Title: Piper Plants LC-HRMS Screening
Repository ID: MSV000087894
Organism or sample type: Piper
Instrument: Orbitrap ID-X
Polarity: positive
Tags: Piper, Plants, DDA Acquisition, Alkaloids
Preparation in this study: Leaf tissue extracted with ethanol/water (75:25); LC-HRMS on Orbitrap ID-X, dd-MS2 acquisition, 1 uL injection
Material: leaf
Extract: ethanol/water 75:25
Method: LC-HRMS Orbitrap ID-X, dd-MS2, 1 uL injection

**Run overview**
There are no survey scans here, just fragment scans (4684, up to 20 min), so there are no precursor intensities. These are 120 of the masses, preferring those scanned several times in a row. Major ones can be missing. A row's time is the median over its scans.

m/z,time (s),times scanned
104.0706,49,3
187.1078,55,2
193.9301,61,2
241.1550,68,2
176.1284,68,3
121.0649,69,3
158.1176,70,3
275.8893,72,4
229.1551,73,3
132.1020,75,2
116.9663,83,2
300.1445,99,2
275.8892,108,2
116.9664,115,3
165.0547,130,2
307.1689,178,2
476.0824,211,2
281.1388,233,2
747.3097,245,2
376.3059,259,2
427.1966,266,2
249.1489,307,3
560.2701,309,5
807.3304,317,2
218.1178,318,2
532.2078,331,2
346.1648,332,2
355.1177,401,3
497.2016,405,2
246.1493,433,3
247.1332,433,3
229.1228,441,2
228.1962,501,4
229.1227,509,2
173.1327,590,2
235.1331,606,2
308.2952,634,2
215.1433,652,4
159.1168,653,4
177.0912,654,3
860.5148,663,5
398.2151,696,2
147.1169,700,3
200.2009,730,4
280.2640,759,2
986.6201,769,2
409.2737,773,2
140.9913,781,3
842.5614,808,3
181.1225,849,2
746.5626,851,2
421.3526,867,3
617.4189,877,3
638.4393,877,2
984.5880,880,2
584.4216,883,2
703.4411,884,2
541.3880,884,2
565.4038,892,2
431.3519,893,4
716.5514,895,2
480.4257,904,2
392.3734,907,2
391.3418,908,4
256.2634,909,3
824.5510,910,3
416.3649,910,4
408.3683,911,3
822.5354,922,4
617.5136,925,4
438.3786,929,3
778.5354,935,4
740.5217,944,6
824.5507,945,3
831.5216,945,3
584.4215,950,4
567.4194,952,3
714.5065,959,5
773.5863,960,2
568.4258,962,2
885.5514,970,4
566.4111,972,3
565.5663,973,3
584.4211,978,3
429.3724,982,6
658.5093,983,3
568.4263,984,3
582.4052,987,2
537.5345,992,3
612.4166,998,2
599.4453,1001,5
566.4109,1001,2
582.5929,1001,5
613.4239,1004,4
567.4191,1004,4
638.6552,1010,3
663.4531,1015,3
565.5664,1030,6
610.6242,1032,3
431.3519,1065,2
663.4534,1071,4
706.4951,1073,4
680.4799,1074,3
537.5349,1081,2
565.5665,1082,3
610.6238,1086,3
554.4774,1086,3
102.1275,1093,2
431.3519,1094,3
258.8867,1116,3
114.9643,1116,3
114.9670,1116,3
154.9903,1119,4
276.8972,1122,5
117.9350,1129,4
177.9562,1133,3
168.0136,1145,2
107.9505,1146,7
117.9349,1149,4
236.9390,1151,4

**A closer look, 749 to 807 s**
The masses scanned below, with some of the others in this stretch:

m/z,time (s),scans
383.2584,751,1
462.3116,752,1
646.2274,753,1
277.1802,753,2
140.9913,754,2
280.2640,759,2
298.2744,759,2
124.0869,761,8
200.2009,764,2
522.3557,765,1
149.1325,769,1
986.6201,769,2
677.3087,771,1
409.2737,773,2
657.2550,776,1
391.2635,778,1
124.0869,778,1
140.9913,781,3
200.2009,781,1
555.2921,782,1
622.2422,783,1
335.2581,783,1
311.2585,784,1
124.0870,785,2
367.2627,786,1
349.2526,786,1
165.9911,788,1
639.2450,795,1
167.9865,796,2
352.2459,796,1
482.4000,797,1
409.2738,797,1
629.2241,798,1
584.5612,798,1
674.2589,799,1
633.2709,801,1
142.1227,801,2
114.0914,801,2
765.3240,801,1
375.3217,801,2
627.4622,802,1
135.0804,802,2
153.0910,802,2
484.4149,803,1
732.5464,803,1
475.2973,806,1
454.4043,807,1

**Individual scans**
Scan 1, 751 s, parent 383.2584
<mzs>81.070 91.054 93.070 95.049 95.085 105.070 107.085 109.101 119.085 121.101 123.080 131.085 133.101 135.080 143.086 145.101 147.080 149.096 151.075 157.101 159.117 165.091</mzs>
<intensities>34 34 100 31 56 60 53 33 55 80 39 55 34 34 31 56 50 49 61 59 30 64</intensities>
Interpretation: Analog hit: terpestacin | CC1=CCC2(C)C(=O)C(O)=C(C(C)CO)C2CC=C(C)C(O)CCC(C)=CCC1 | [M+H-H2O]+ | delta -2.0157 | -H2. That gives C25H35O3+. The scaffold is a hypothesis.
Peak formulas, by exact mass: 81.070: C6H9+ | 91.054: C7H7+ | 93.070: C7H9+ | 95.085: C7H11+ | 105.070: C8H9+ | 107.085: C8H11+ | 109.101: C8H13+ | 119.085: C9H11+ | 121.101: C9H13+ | 123.080: C8H11O+ | 131.085: C10H11+ | 133.101: C10H13+ | 135.080: C9H11O+ | 143.086: C11H11+ | 145.101: C11H13+ | 147.080: C10H11O+ | 149.096: C10H13O+ | 151.075: C9H11O2+ | 157.101: C12H13+ | 159.117: C12H15+

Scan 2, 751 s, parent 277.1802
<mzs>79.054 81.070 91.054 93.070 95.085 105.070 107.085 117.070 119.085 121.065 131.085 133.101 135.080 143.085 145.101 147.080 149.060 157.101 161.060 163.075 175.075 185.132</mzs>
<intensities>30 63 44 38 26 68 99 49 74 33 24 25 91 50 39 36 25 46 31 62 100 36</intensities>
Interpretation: Ion C17H25O3+, likely [M+H]+ of C17H24O3; structure open. (p = 0.85). Class: Prenol lipids.
Peak formulas, by exact mass: 79.054: C6H7+ | 81.070: C6H9+ | 91.054: C7H7+ | 93.070: C7H9+ | 95.085: C7H11+ | 105.070: C8H9+ | 107.085: C8H11+ | 117.070: C9H9+ | 119.085: C9H11+ | 121.065: C8H9O+ | 131.085: C10H11+ | 133.101: C10H13+ | 135.080: C9H11O+ | 143.085: C11H11+ | 145.101: C11H13+ | 147.080: C10H11O+ | 149.060: C9H9O2+ | 157.101: C12H13+ | 161.060: C10H9O2+ | 163.075: C10H11O2+ | 175.075: C11H11O2+ | 185.132: C14H17+
Possible structures for C17H24O3 [M+H]+ (probability): CCOC12C=C3CCCC(C)C3(C)CC1=C(C)C(=O)O2 11% | C=C1CCCC2(C)CC3(OCC)OC(=O)C(C)=C3CC12 9% | not listed 80%

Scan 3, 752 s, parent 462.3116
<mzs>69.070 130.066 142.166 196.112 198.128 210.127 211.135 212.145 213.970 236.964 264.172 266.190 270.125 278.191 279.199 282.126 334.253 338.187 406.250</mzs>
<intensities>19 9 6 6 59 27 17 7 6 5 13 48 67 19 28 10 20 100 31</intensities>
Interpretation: Likely echinulin, C=CC(C)(C)c1[nH]c2c(CC=C(C)C)cc(CC=C(C)C)cc2c1CC1N=C(O)C(C)N=C1O (C29H39N3O2, [M+H]+). (p = 0.84). Class: Carboxylic acids and derivatives.
Peak formulas, by exact mass: 69.070: C5H9+ | 130.066: C9H8N+ indolylmethyl (quinolinium) | 196.112: C14H14N+ | 198.128: C14H16N+ | 210.127: C15H16N+ | 211.135: C15H17N+• | 266.190: C19H24N+ | 278.191: C20H24N+ | 334.253: C24H32N+ | 338.187: C20H24N3O2+
Possible structures for C29H39N3O2 [M+H]+ (probability): echinulin, C=CC(C)(C)c1[nH]c2c(CC=C(C)C)cc(CC=C(C)C)cc2c1CC1N=C(O)C(C)N=C1O 84% | C=CC(C)(C)c1[nH]c2cc(CC=C(C)C)c(CC=C(C)C)cc2c1CC1NC(=O)C(C)NC1=O 4% | not listed 12%

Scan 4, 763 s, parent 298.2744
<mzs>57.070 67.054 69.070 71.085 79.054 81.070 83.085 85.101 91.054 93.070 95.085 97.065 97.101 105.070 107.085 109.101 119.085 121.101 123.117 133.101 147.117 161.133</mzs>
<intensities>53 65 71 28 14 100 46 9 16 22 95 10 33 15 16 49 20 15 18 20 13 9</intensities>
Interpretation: Ion formula C18H36NO2+; adduct and structure open. (p = 1.00).
Peak formulas, by exact mass: 57.070: C4H9+ | 67.054: C5H7+ | 69.070: C5H9+ | 71.085: C5H11+ | 79.054: C6H7+ | 81.070: C6H9+ | 83.085: C6H11+ | 85.101: C6H13+ | 91.054: C7H7+ | 93.070: C7H9+ | 95.085: C7H11+ | 97.065: C6H9O+ | 97.101: C7H13+ | 105.070: C8H9+ | 107.085: C8H11+ | 109.101: C8H13+ | 119.085: C9H11+ | 121.101: C9H13+ | 123.117: C9H15+ | 133.101: C10H13+ | 147.117: C11H15+ | 161.133: C12H17+

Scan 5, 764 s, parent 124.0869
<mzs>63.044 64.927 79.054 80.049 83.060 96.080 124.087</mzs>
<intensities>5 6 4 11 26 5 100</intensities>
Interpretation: Ion formula C6H10N3+; adduct and structure open. (p = 0.99).
Peak formulas, by exact mass: 80.049: C5H6N+ | 83.060: C4H7N2+ | 124.087: precursor

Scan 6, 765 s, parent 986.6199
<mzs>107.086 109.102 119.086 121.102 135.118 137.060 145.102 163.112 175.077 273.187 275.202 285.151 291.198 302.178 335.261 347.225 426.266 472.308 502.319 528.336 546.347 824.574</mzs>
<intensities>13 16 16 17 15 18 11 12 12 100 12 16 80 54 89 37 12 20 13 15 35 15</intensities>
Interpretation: Best ion formula, uncertain: C55H88NO14+. (p = 0.54).
Peak formulas, by exact mass: 107.086: C8H11+ | 109.102: C8H13+ | 119.086: C9H11+ | 121.102: C9H13+ | 137.060: C8H9O2+ | 145.102: C11H13+ | 163.112: C11H15O+ | 285.151: C21H19N+• | 291.198: C21H25N+• | 335.261: C24H33N+• | 347.225: C24H29NO+• | 546.347: C24H52NO12+
Possible structures for C55H87NO14 [M+H]+ (probability): Umirolimus, CCOCCOC1CCC(CC(C)C2CC(=O)C(C)C=C(C)C(O)C(OC)C(=O)C(C)CC(C)C=CC=CC=C(C)C(OC)CC3CCC(C)C(O)(O3)C(=O)C(=O)N3CCCCC3C(=O)O2)CC1OC 25% | not listed 75%

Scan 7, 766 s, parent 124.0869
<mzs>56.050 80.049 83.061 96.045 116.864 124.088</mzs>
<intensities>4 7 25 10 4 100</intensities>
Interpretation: Ion formula C6H10N3+; adduct and structure open. (p = 1.00).
Peak formulas, by exact mass: 56.050: C3H6N+ | 80.049: C5H6N+ | 83.061: C4H7N2+ | 124.088: precursor

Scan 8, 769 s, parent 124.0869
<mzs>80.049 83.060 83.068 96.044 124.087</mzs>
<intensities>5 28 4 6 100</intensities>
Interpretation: Ion formula C6H10N3+; adduct and structure open. (p = 1.00).
Peak formulas, by exact mass: 80.049: C5H6N+ | 83.060: C4H7N2+ | 124.087: precursor

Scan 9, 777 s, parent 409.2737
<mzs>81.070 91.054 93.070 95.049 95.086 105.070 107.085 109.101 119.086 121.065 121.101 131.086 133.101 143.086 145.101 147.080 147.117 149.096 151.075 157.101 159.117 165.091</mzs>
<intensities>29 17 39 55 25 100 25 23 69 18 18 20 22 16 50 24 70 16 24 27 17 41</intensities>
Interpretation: Ion formula C27H37O3+; adduct and structure open. (p = 0.99). Class: Prenol lipids.
Peak formulas, by exact mass: 81.070: C6H9+ | 91.054: C7H7+ | 93.070: C7H9+ | 95.049: C6H7O+ | 95.086: C7H11+ | 105.070: C8H9+ | 107.085: C8H11+ | 109.101: C8H13+ | 119.086: C9H11+ | 121.065: C8H9O+ | 121.101: C9H13+ | 131.086: C10H11+ | 133.101: C10H13+ | 143.086: C11H11+ | 145.101: C11H13+ | 147.080: C10H11O+ | 147.117: C11H15+ | 149.096: C10H13O+ | 151.075: C9H11O2+ | 157.101: C12H13+ | 159.117: C12H15+ | 165.091: C10H13O2+

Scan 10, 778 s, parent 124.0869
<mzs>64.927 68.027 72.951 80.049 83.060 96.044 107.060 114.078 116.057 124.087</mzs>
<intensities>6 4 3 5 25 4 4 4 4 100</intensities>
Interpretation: Ion formula C6H10N3+; adduct and structure open. (p = 0.99).
Peak formulas, by exact mass: 80.049: C5H6N+ | 83.060: C4H7N2+ | 107.060: C6H7N2+ | 124.087: precursor

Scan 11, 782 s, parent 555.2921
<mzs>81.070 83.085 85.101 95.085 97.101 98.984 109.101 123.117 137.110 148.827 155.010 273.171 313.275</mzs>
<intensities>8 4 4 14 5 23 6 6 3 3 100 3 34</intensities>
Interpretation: Probably LPI 16:0, C25H49O12P, as [M+H-H2O]+. (p = 0.80).
Peak formulas, by exact mass: 81.070: C6H9+ | 83.085: C6H11+ | 85.101: C6H13+ | 95.085: C7H11+ | 97.101: C7H13+ | 98.984: H4O4P+ | 109.101: C8H13+ | 123.117: C9H15+ | 155.010: C3H8O5P+

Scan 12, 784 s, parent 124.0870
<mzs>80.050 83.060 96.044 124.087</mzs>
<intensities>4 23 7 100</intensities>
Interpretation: Ion formula C6H10N3+; adduct and structure open. (p = 1.00).
Peak formulas, by exact mass: 80.050: C5H6N+ | 83.060: C4H7N2+ | 124.087: precursor

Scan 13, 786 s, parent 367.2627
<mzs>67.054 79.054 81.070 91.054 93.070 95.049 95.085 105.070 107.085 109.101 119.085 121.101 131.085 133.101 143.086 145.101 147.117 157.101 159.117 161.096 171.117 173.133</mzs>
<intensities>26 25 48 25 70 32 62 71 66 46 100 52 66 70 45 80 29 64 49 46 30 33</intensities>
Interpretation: Ion formula C25H35O2+; adduct and structure open. (p = 0.99). Class: Prenol lipids.
Peak formulas, by exact mass: 67.054: C5H7+ | 79.054: C6H7+ | 81.070: C6H9+ | 91.054: C7H7+ | 93.070: C7H9+ | 95.049: C6H7O+ | 95.085: C7H11+ | 105.070: C8H9+ | 107.085: C8H11+ | 109.101: C8H13+ | 119.085: C9H11+ | 121.101: C9H13+ | 131.085: C10H11+ | 133.101: C10H13+ | 143.086: C11H11+ | 145.101: C11H13+ | 147.117: C11H15+ | 157.101: C12H13+ | 159.117: C12H15+ | 161.096: C11H13O+ | 171.117: C13H15+ | 173.133: C13H17+
Possible structures (probability): CC(C=O)=CC=CC=C(C)C=CC=C(C)C=CC1C(C)=CC(O)CC1(C)C as [M+H]+ 19% | CC(C=O)=CC=CC=C(C)C=CC=C(C)C=CC1(O)C(C)(C)CCCC1(C)O as [M+H-H2O]+ 8% | not listed 73%

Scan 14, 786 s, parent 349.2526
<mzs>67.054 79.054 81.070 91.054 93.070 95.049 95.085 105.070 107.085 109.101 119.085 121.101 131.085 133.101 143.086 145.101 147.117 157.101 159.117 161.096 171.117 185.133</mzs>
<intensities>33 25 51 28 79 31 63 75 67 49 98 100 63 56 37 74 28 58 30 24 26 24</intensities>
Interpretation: Ion formula C25H33O+; adduct and structure open. (p = 0.91).
Peak formulas, by exact mass: 67.054: C5H7+ | 79.054: C6H7+ | 81.070: C6H9+ | 91.054: C7H7+ | 93.070: C7H9+ | 95.049: C6H7O+ | 95.085: C7H11+ | 105.070: C8H9+ | 107.085: C8H11+ | 109.101: C8H13+ | 119.085: C9H11+ | 121.101: C9H13+ | 131.085: C10H11+ | 133.101: C10H13+ | 143.086: C11H11+ | 145.101: C11H13+ | 147.117: C11H15+ | 157.101: C12H13+ | 159.117: C12H15+ | 161.096: C11H13O+ | 171.117: C13H15+ | 185.133: C14H17+
Possible structures (probability): CC(C=O)=CC=CC=C(C)C=CC=C(C)C=CC1C(C)=CC(O)CC1(C)C as [M+H-H2O]+ 9% | CC(C=O)=CC=CC=C(C)C=CC=C(C)C=CC1C(C)=CC=CC1(C)C as [M+H]+ (in silico) 4% | CC(C)=CC=CC(C)=CC=CC(C)=CC=CC=C(C)C=CC=C(C)C=O as [M+H]+ (in silico) 3% | not listed 84%

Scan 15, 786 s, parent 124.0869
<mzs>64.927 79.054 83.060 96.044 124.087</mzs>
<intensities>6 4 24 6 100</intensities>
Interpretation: Ion formula C6H10N3+; adduct and structure open. (p = 0.99).
Peak formulas, by exact mass: 83.060: C4H7N2+ | 124.087: precursor

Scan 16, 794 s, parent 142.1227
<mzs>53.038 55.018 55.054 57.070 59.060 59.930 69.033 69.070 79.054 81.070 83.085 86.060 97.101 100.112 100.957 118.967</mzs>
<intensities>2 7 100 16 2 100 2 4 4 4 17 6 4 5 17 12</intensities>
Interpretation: Ion formula C8H16NO+; adduct and structure open. (p = 0.99).
Peak formulas, by exact mass: 55.018: C3H3O+ | 55.054: C4H7+ | 57.070: C4H9+ | 69.070: C5H9+ | 83.085: C6H11+ | 86.060: C4H8NO+ | 97.101: C7H13+ | 100.112: C6H14N+

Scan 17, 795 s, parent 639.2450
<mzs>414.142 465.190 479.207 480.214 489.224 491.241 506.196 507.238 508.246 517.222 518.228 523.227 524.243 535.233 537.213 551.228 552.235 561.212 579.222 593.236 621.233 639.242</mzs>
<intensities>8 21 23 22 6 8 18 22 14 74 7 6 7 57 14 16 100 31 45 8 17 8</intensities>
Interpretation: Ion C35H35N4O8+, likely [M+H]+ of C35H34N4O8; structure open. (p = 0.94). Class: Tetrapyrroles and derivatives.
Peak formulas, by exact mass: 506.196: C32H28NO5+ | 524.243: C33H34NO5+ | 537.213: C31H29N4O5+ | 551.228: C32H31N4O5+ | 561.212: C33H29N4O5+ | 579.222: C33H31N4O6+ | 621.233: C35H33N4O7+ | 639.242: precursor

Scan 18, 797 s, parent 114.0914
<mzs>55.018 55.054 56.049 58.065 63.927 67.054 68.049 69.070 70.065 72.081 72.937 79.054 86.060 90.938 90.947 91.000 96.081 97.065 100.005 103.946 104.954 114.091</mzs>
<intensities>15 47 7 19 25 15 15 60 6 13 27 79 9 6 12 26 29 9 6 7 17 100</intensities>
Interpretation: Ion formula C6H12NO+; adduct and structure open. (p = 1.00).
Peak formulas, by exact mass: 55.018: C3H3O+ | 55.054: C4H7+ | 56.049: C3H6N+ | 58.065: C3H8N+ | 67.054: C5H7+ | 68.049: C4H6N+ | 69.070: C5H9+ | 70.065: C4H8N+ | 72.081: C4H10N+ | 79.054: C6H7+ | 86.060: C4H8NO+ | 96.081: C6H10N+ | 97.065: C6H9O+ | 114.091: precursor

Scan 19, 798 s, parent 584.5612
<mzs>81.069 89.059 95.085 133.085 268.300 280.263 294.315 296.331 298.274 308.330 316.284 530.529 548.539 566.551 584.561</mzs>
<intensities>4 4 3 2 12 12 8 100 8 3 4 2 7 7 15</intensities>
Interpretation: A weak lead: Cer 36:0;O3, C36H73NO4, [M+H]+. (p = 0.68).
Peak formulas, by exact mass: 268.300: C18H38N+ | 280.263: C18H34NO+ | 294.315: C20H40N+ | 296.331: C20H42N+ | 298.274: C18H36NO2+ | 316.284: C18H38NO3+ | 548.539: C36H70NO2+ | 566.551: C36H72NO3+ | 584.561: precursor

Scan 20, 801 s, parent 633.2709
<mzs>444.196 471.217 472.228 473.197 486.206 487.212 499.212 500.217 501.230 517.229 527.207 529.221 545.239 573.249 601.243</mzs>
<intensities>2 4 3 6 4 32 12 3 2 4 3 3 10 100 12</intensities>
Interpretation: Precursor loses CH4O to 601.243, C2H4O2 to 573.249, C6H10O4 to 487.212. No formula scored well. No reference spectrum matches.

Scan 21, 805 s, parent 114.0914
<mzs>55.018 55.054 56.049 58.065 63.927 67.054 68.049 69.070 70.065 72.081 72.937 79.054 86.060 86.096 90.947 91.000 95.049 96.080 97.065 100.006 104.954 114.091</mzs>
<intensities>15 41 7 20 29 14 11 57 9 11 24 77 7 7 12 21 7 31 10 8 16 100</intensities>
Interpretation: Ion formula C6H12NO+; adduct and structure open. (p = 1.00).
Peak formulas, by exact mass: 55.018: C3H3O+ | 55.054: C4H7+ | 56.049: C3H6N+ | 58.065: C3H8N+ | 67.054: C5H7+ | 68.049: C4H6N+ | 69.070: C5H9+ | 70.065: C4H8N+ | 72.081: C4H10N+ | 79.054: C6H7+ | 86.060: C4H8NO+ | 86.096: C5H12N+ | 96.080: C6H10N+ | 97.065: C6H9O+ | 114.091: precursor

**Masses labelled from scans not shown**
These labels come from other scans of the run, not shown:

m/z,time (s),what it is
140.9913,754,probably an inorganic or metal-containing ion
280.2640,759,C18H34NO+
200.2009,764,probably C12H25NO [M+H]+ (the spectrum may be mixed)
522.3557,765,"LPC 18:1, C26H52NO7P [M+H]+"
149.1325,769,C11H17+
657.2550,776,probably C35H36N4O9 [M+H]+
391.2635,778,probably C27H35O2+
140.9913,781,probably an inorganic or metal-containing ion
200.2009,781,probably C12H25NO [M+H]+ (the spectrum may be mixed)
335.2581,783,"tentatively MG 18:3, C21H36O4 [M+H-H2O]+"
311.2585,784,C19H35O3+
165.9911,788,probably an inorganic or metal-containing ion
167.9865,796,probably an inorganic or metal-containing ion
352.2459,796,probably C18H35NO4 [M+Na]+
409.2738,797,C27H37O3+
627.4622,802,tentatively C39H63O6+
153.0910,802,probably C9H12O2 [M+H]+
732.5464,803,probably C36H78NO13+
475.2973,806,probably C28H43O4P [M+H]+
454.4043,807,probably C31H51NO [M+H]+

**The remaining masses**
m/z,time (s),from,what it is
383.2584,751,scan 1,C25H35O3+
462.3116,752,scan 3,"likely echinulin, C29H39N3O2 [M+H]+"
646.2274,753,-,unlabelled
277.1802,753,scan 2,probably C17H24O3 [M+H]+
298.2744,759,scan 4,C18H36NO2+
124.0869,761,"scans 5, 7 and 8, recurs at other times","C6H10N3+ (perhaps background, or a peak's tail)"
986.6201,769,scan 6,tentatively C55H88NO14+
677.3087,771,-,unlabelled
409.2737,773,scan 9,C27H37O3+
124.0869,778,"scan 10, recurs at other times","C6H10N3+ (perhaps background, or a peak's tail)"
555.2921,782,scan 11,"likely LPI 16:0, C25H49O12P [M+H-H2O]+"
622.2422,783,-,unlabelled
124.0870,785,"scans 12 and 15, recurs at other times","C6H10N3+ (perhaps background, or a peak's tail)"
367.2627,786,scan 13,C25H35O2+
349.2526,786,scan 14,C25H33O+
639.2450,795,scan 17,probably C35H34N4O8 [M+H]+
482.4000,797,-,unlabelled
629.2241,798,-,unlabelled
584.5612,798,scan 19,"tentatively Cer 36:0;O3, C36H73NO4 [M+H]+"
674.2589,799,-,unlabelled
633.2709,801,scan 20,unlabelled
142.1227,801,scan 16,C8H16NO+
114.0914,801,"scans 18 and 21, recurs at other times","C6H12NO+ (perhaps background, or a peak's tail)"
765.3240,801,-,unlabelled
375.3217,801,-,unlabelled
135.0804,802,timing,probably [M+H-H2O]+ of the molecule that gives 153.0910 (C9H12O2)
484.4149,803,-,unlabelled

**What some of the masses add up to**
- At 802 s, 2 masses probably come from one molecule, C9H12O2: 153.0910 [M+H]+ and 135.0804 [M+H-H2O]+.